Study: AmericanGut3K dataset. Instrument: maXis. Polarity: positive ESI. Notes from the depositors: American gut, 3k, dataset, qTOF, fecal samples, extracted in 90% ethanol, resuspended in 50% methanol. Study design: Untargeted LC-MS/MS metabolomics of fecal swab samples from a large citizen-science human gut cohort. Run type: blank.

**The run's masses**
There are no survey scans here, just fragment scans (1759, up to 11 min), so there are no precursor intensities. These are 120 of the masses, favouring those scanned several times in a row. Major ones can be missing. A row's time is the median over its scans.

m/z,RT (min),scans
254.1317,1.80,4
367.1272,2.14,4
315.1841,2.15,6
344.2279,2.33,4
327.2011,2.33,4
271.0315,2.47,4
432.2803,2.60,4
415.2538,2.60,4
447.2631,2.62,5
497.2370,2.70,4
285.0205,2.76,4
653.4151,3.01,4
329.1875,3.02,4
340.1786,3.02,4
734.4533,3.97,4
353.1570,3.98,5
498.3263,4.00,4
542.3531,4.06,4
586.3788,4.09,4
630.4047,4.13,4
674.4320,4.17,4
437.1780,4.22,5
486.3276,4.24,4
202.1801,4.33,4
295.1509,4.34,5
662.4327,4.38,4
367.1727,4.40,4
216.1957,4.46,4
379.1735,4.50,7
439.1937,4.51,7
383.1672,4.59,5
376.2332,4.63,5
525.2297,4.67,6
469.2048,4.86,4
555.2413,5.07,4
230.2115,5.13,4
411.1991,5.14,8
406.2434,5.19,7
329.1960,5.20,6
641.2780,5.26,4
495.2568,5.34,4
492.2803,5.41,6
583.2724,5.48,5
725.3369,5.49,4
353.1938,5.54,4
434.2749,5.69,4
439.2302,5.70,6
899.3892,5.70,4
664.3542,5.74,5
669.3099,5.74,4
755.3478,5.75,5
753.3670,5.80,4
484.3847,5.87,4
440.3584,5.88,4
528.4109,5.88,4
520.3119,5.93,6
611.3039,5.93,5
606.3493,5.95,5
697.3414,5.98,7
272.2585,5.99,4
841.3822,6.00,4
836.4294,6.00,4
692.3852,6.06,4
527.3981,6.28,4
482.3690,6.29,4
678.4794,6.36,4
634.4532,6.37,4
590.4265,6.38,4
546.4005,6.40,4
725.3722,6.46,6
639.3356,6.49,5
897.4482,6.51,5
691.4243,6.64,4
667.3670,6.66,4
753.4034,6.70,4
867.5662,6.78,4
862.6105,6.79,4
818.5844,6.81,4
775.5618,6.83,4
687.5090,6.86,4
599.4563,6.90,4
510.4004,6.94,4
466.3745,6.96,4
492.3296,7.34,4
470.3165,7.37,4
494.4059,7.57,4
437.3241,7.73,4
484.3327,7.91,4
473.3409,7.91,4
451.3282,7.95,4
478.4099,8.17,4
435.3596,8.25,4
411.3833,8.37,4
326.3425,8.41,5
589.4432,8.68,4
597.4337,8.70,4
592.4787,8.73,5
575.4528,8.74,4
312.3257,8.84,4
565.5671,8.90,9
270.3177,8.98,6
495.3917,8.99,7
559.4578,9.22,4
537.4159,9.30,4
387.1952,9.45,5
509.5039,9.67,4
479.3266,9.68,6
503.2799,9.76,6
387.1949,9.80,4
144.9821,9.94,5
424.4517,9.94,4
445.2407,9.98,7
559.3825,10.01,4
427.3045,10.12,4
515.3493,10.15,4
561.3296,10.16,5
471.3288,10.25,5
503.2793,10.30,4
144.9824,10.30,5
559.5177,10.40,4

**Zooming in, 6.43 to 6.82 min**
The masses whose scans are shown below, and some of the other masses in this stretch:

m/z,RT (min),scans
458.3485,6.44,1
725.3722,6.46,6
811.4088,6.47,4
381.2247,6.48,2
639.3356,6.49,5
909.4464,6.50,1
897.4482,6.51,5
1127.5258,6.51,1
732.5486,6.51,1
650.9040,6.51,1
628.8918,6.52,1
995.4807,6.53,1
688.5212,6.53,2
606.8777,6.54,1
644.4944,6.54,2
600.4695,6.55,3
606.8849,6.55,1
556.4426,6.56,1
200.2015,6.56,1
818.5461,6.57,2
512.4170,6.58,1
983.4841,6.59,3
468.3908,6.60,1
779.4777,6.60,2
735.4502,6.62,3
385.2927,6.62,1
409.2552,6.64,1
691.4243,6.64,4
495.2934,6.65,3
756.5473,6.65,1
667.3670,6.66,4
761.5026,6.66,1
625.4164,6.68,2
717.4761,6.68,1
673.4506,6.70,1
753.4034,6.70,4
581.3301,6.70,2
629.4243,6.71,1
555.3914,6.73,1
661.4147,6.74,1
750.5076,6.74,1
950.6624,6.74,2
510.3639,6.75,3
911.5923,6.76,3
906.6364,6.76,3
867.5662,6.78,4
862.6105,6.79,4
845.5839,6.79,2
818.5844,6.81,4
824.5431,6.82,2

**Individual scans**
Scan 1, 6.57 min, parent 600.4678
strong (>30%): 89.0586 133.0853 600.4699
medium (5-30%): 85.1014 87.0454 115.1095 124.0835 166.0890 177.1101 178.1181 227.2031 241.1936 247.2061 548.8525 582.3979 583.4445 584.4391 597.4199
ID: Composition C30H66NO10+; not identified further. A better scan would help confirm this.

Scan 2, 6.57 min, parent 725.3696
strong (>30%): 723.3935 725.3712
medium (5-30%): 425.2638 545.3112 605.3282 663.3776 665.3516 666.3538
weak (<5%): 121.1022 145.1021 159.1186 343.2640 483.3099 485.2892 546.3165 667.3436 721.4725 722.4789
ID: Best ion formula, uncertain: C35H58NaO14+. A better scan would help confirm this.

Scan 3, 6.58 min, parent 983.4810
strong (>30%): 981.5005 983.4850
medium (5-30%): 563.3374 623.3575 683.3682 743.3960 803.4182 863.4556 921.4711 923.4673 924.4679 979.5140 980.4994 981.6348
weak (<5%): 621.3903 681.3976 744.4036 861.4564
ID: Best ion formula, uncertain: C47H76NaO20+. A better scan would help confirm this. Confidence 0.79.

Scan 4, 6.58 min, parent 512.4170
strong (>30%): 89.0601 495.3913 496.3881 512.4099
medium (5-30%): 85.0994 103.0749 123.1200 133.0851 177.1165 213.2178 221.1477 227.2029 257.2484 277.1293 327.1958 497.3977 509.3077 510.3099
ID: Precursor loses NH3 to 495.3913. By mass alone: 89.0601 C4H9O2+.

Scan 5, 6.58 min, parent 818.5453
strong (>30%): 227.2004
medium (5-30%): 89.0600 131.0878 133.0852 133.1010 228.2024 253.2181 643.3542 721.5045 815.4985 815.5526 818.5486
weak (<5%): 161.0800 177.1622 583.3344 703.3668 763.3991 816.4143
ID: C39H80NO16+; most likely C39H76O16 as [M+NH4]+. No structure assigned. A better scan would help confirm this. Confidence 0.88.

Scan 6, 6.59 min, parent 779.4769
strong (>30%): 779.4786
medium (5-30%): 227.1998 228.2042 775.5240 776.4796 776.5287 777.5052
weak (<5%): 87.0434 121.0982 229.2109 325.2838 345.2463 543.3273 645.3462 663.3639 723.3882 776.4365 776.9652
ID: By mass alone: 87.0434 C4H7O2+.

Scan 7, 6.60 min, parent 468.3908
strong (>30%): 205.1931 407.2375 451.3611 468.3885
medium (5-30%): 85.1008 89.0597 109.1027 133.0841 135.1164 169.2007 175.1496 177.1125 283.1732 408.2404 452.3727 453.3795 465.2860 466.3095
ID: C24H54NO7+; most likely C24H50O7 as [M+NH4]+. No structure assigned. A better scan would help confirm this. Confidence 0.70.
Candidates for C24H50O7 [M+NH4]+, with the chance of each:
- Hexaethylene glycol monododecyl ether, CCCCCCCCCCCCOCCOCCOCCOCCOCCOCCO, p=0.27
- something else, p=0.73

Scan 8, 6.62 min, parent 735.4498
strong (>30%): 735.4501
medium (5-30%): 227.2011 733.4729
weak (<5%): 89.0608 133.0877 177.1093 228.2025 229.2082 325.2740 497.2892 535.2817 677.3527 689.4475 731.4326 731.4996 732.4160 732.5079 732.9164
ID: Best ion formula, uncertain: C35H68NaO14+. Another ion of the same compound would help confirm this.

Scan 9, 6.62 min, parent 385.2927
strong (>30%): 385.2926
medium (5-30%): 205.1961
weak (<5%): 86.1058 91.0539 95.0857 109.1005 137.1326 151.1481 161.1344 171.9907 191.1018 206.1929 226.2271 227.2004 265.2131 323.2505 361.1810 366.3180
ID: Best ion formula, uncertain: C22H41O5+. A better scan would help confirm this.

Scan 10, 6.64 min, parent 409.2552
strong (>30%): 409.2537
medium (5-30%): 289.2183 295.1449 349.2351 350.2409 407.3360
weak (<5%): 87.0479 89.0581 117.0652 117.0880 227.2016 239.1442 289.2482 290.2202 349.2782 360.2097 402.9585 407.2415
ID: Best ion formula, uncertain: C21H38NaO6+.

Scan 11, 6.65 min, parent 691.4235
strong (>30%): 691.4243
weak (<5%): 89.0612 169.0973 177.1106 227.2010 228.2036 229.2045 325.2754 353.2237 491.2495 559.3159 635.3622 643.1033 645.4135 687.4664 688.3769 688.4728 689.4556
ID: Best ion formula, uncertain: C33H64NaO13+. Another ion of the same compound would help confirm this.

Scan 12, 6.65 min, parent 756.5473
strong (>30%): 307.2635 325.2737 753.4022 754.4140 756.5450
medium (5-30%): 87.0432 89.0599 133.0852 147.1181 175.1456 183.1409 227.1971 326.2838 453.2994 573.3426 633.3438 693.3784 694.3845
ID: C38H78NO13+; most likely C38H74O13 as [M+NH4]+. No structure assigned.

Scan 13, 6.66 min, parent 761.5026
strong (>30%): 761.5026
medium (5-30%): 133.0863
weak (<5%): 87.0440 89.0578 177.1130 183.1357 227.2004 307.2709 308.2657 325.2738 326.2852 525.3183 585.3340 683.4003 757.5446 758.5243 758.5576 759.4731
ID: Elutes with scan 12, and together they fit one molecule, C38H74O13, as [M+NH4]+ there and [M+Na]+ here. Going by this scan only: Best ion formula, uncertain: C40H73O13+. A better scan would help confirm this.

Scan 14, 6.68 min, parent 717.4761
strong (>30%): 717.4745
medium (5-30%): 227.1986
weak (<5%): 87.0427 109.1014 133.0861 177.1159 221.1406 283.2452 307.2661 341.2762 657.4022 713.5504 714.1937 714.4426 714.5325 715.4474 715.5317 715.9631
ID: Best ion formula, uncertain: C38H69O12+. A better scan would help confirm this.

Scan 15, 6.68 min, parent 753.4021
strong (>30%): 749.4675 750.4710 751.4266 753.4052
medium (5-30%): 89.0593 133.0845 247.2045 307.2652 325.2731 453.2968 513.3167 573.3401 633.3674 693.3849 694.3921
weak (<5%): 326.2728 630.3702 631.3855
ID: Precursor loses C6H12O6 to 573.3401. By mass alone: 89.0593 C4H9O2+.

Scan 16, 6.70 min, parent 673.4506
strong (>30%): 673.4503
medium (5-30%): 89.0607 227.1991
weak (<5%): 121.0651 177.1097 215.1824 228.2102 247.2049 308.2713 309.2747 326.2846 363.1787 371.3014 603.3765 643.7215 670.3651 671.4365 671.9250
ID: Best ion formula, uncertain: C36H65O11+. A better scan would help confirm this.

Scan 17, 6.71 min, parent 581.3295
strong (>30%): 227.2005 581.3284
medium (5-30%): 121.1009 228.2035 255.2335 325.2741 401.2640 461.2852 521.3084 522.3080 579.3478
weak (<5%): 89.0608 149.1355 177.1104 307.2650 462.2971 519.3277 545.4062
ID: Best ion formula, uncertain: C31H49O10+. A better scan would help confirm this. Confidence 0.53.

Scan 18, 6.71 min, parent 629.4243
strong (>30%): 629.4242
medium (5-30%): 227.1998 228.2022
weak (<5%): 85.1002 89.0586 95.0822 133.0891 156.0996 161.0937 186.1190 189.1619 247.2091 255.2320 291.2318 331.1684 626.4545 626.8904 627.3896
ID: Best ion formula, uncertain: C34H61O10+. A better scan would help confirm this.

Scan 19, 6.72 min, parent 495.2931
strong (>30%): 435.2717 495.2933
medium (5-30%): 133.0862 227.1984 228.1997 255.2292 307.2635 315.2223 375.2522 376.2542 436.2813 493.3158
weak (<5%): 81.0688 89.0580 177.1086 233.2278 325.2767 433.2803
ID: Best ion formula, uncertain: C25H44NaO8+. A better scan would help confirm this. Confidence 0.83.

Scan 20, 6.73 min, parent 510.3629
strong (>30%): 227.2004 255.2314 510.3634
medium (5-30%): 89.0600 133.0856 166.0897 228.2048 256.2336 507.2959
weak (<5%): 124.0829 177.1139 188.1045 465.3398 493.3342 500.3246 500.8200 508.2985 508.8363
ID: Best ion formula, uncertain: C25H52NO9+. Confidence 0.66.
Candidates for C25H48O9 [M+NH4]+, with the chance of each:
- CCCCCCCCCCCC(=O)OCCOCCOCCOCCOCCOCC(=O)OC, p=0.42
- CCCCCCCCCCCC(=O)OCCOCCOCCOCCOCCOCCC(=O)O, p=0.12
- something else, p=0.46

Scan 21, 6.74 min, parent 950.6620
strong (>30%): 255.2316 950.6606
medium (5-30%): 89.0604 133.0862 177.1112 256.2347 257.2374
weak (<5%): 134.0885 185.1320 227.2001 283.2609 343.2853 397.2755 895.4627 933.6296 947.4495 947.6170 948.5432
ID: Likely CCCCCCCCCCCCCC(=O)OCCOCCOCCOCCOCCOCCOCCOCCOCCOCCOCCOCCOCCOCCOCCOCCO or a close isomer (C46H92O18, [M+NH4]+). Confidence 0.71. Likely class: Fatty Acyls.

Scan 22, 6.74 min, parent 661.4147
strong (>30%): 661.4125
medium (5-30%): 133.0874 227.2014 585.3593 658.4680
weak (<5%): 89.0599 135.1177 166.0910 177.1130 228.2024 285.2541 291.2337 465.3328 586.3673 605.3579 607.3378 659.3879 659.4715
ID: Best ion formula, uncertain: C34H61O12+. A better scan would help confirm this.

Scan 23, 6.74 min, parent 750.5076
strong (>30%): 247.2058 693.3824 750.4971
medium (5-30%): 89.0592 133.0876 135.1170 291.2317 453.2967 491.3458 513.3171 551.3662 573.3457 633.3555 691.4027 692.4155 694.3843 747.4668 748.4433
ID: By mass alone: 135.1170 C10H15+, 89.0592 C4H9O2+.

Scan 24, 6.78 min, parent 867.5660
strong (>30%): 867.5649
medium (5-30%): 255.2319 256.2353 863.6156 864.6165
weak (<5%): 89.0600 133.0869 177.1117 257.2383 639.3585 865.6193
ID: Best ion formula, uncertain: C42H84NaO16+. Another ion of the same compound would help confirm this.

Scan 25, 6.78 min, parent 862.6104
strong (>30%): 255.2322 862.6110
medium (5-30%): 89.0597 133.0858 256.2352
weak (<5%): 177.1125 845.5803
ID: Likely CCCCCCCCCCCCCC(=O)OCCOCCOCCOCCOCCOCCOCCOCCOCCOCCOCCOCCOCCOCCO or a close isomer (C42H84O16, [M+NH4]+). Confidence 0.78. Likely class: Fatty Acyls.

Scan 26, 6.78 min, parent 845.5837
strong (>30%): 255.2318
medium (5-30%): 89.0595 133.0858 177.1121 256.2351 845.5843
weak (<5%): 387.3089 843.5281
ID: Appears at about the same time as scan 25, and together they fit one molecule, C42H84O16, as [M+NH4]+ there and [M+H]+ here. Tentatively CCCCCCCCCCCCCC(=O)OCCOCCOCCOCCOCCOCCOCCOCCOCCOCCOCCOCCOCCOCCO or a related isomer (C42H84O16, [M+H]+). Confidence 0.62.

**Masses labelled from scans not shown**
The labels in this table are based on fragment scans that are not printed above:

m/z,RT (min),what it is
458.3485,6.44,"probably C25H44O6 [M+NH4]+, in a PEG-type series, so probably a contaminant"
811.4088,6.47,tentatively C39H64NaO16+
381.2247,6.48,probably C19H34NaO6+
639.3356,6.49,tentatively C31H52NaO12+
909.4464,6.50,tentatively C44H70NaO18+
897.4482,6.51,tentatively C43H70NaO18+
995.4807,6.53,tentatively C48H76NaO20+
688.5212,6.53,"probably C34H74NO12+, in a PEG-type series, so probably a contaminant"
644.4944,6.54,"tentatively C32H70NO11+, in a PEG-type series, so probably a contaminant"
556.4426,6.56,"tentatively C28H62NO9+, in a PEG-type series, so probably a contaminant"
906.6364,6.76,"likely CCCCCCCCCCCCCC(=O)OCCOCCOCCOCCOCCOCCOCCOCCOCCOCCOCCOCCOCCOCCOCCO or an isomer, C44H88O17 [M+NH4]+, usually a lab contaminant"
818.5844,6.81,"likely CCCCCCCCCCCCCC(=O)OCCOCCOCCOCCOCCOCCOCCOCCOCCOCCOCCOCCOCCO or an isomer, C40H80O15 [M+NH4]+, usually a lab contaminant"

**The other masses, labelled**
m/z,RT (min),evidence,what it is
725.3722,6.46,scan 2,tentatively C35H58NaO14+
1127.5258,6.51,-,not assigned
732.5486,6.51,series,"likely an ethoxylated polymer, one of a series with steps of C2H4O"
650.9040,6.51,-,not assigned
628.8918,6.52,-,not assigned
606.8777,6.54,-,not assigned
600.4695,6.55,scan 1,"probably C30H66NO10+, in a PEG-type series, so probably a contaminant"
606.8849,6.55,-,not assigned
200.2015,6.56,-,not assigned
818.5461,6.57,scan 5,probably C39H76O16 [M+NH4]+
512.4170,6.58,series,"likely an ethoxylated polymer, one of a series with steps of C2H4O"
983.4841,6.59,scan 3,tentatively C47H76NaO20+
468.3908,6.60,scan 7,"probably C24H50O7 [M+NH4]+, in a PEG-type series, so probably a contaminant"
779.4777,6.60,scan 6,not assigned
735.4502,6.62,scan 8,tentatively C35H68NaO14+
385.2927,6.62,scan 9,tentatively C22H41O5+
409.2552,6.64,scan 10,tentatively C21H38NaO6+
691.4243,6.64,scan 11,tentatively C33H64NaO13+
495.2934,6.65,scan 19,tentatively C25H44NaO8+
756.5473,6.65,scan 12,probably C38H74O13 [M+NH4]+
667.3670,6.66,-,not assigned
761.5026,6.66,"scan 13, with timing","tentatively C40H73O13+, though it may just be [M+Na]+ of the molecule that gives 756.5473 (C38H74O13)"
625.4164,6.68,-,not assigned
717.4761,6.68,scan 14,tentatively C38H69O12+
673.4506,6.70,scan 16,tentatively C36H65O11+
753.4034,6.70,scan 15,not assigned
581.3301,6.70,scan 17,tentatively C31H49O10+
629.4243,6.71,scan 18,tentatively C34H61O10+
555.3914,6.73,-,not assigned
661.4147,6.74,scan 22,tentatively C34H61O12+
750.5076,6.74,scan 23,not assigned
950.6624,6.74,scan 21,"likely CCCCCCCCCCCCCC(=O)OCCOCCOCCOCCOCCOCCOCCOCCOCCOCCOCCOCCOCCOCCOCCOCCO or an isomer, C46H92O18 [M+NH4]+, usually a lab contaminant"
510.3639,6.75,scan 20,tentatively C25H52NO9+
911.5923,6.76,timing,"probably [M+Na]+ of the molecule that gives 906.6364 (C44H88O17), usually a lab contaminant"
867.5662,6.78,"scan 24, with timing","probably [M+Na]+ of the molecule that gives 862.6105 (C42H84O16), usually a lab contaminant"
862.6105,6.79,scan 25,"likely CCCCCCCCCCCCCC(=O)OCCOCCOCCOCCOCCOCCOCCOCCOCCOCCOCCOCCOCCOCCO or an isomer, C42H84O16 [M+NH4]+, usually a lab contaminant"
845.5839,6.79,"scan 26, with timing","probably [M+H]+ of the molecule that gives 862.6105 (C42H84O16), usually a lab contaminant"
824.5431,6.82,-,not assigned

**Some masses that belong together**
- At 6.76 min, 2 masses probably come from one molecule, likely CCCCCCCCCCCCCC(=O)OCCOCCOCCOCCOCCOCCOCCOCCOCCOCCOCCOCCOCCOCCOCCO or an isomer (C44H88O17), usually a lab contaminant: 906.6364 [M+NH4]+ and 911.5923 [M+Na]+.
- At 6.79 min, 3 masses probably come from one molecule, likely CCCCCCCCCCCCCC(=O)OCCOCCOCCOCCOCCOCCOCCOCCOCCOCCOCCOCCOCCOCCO or an isomer (C42H84O16), usually a lab contaminant: 862.6105 [M+NH4]+, 845.5839 [M+H]+ and 867.5662 [M+Na]+.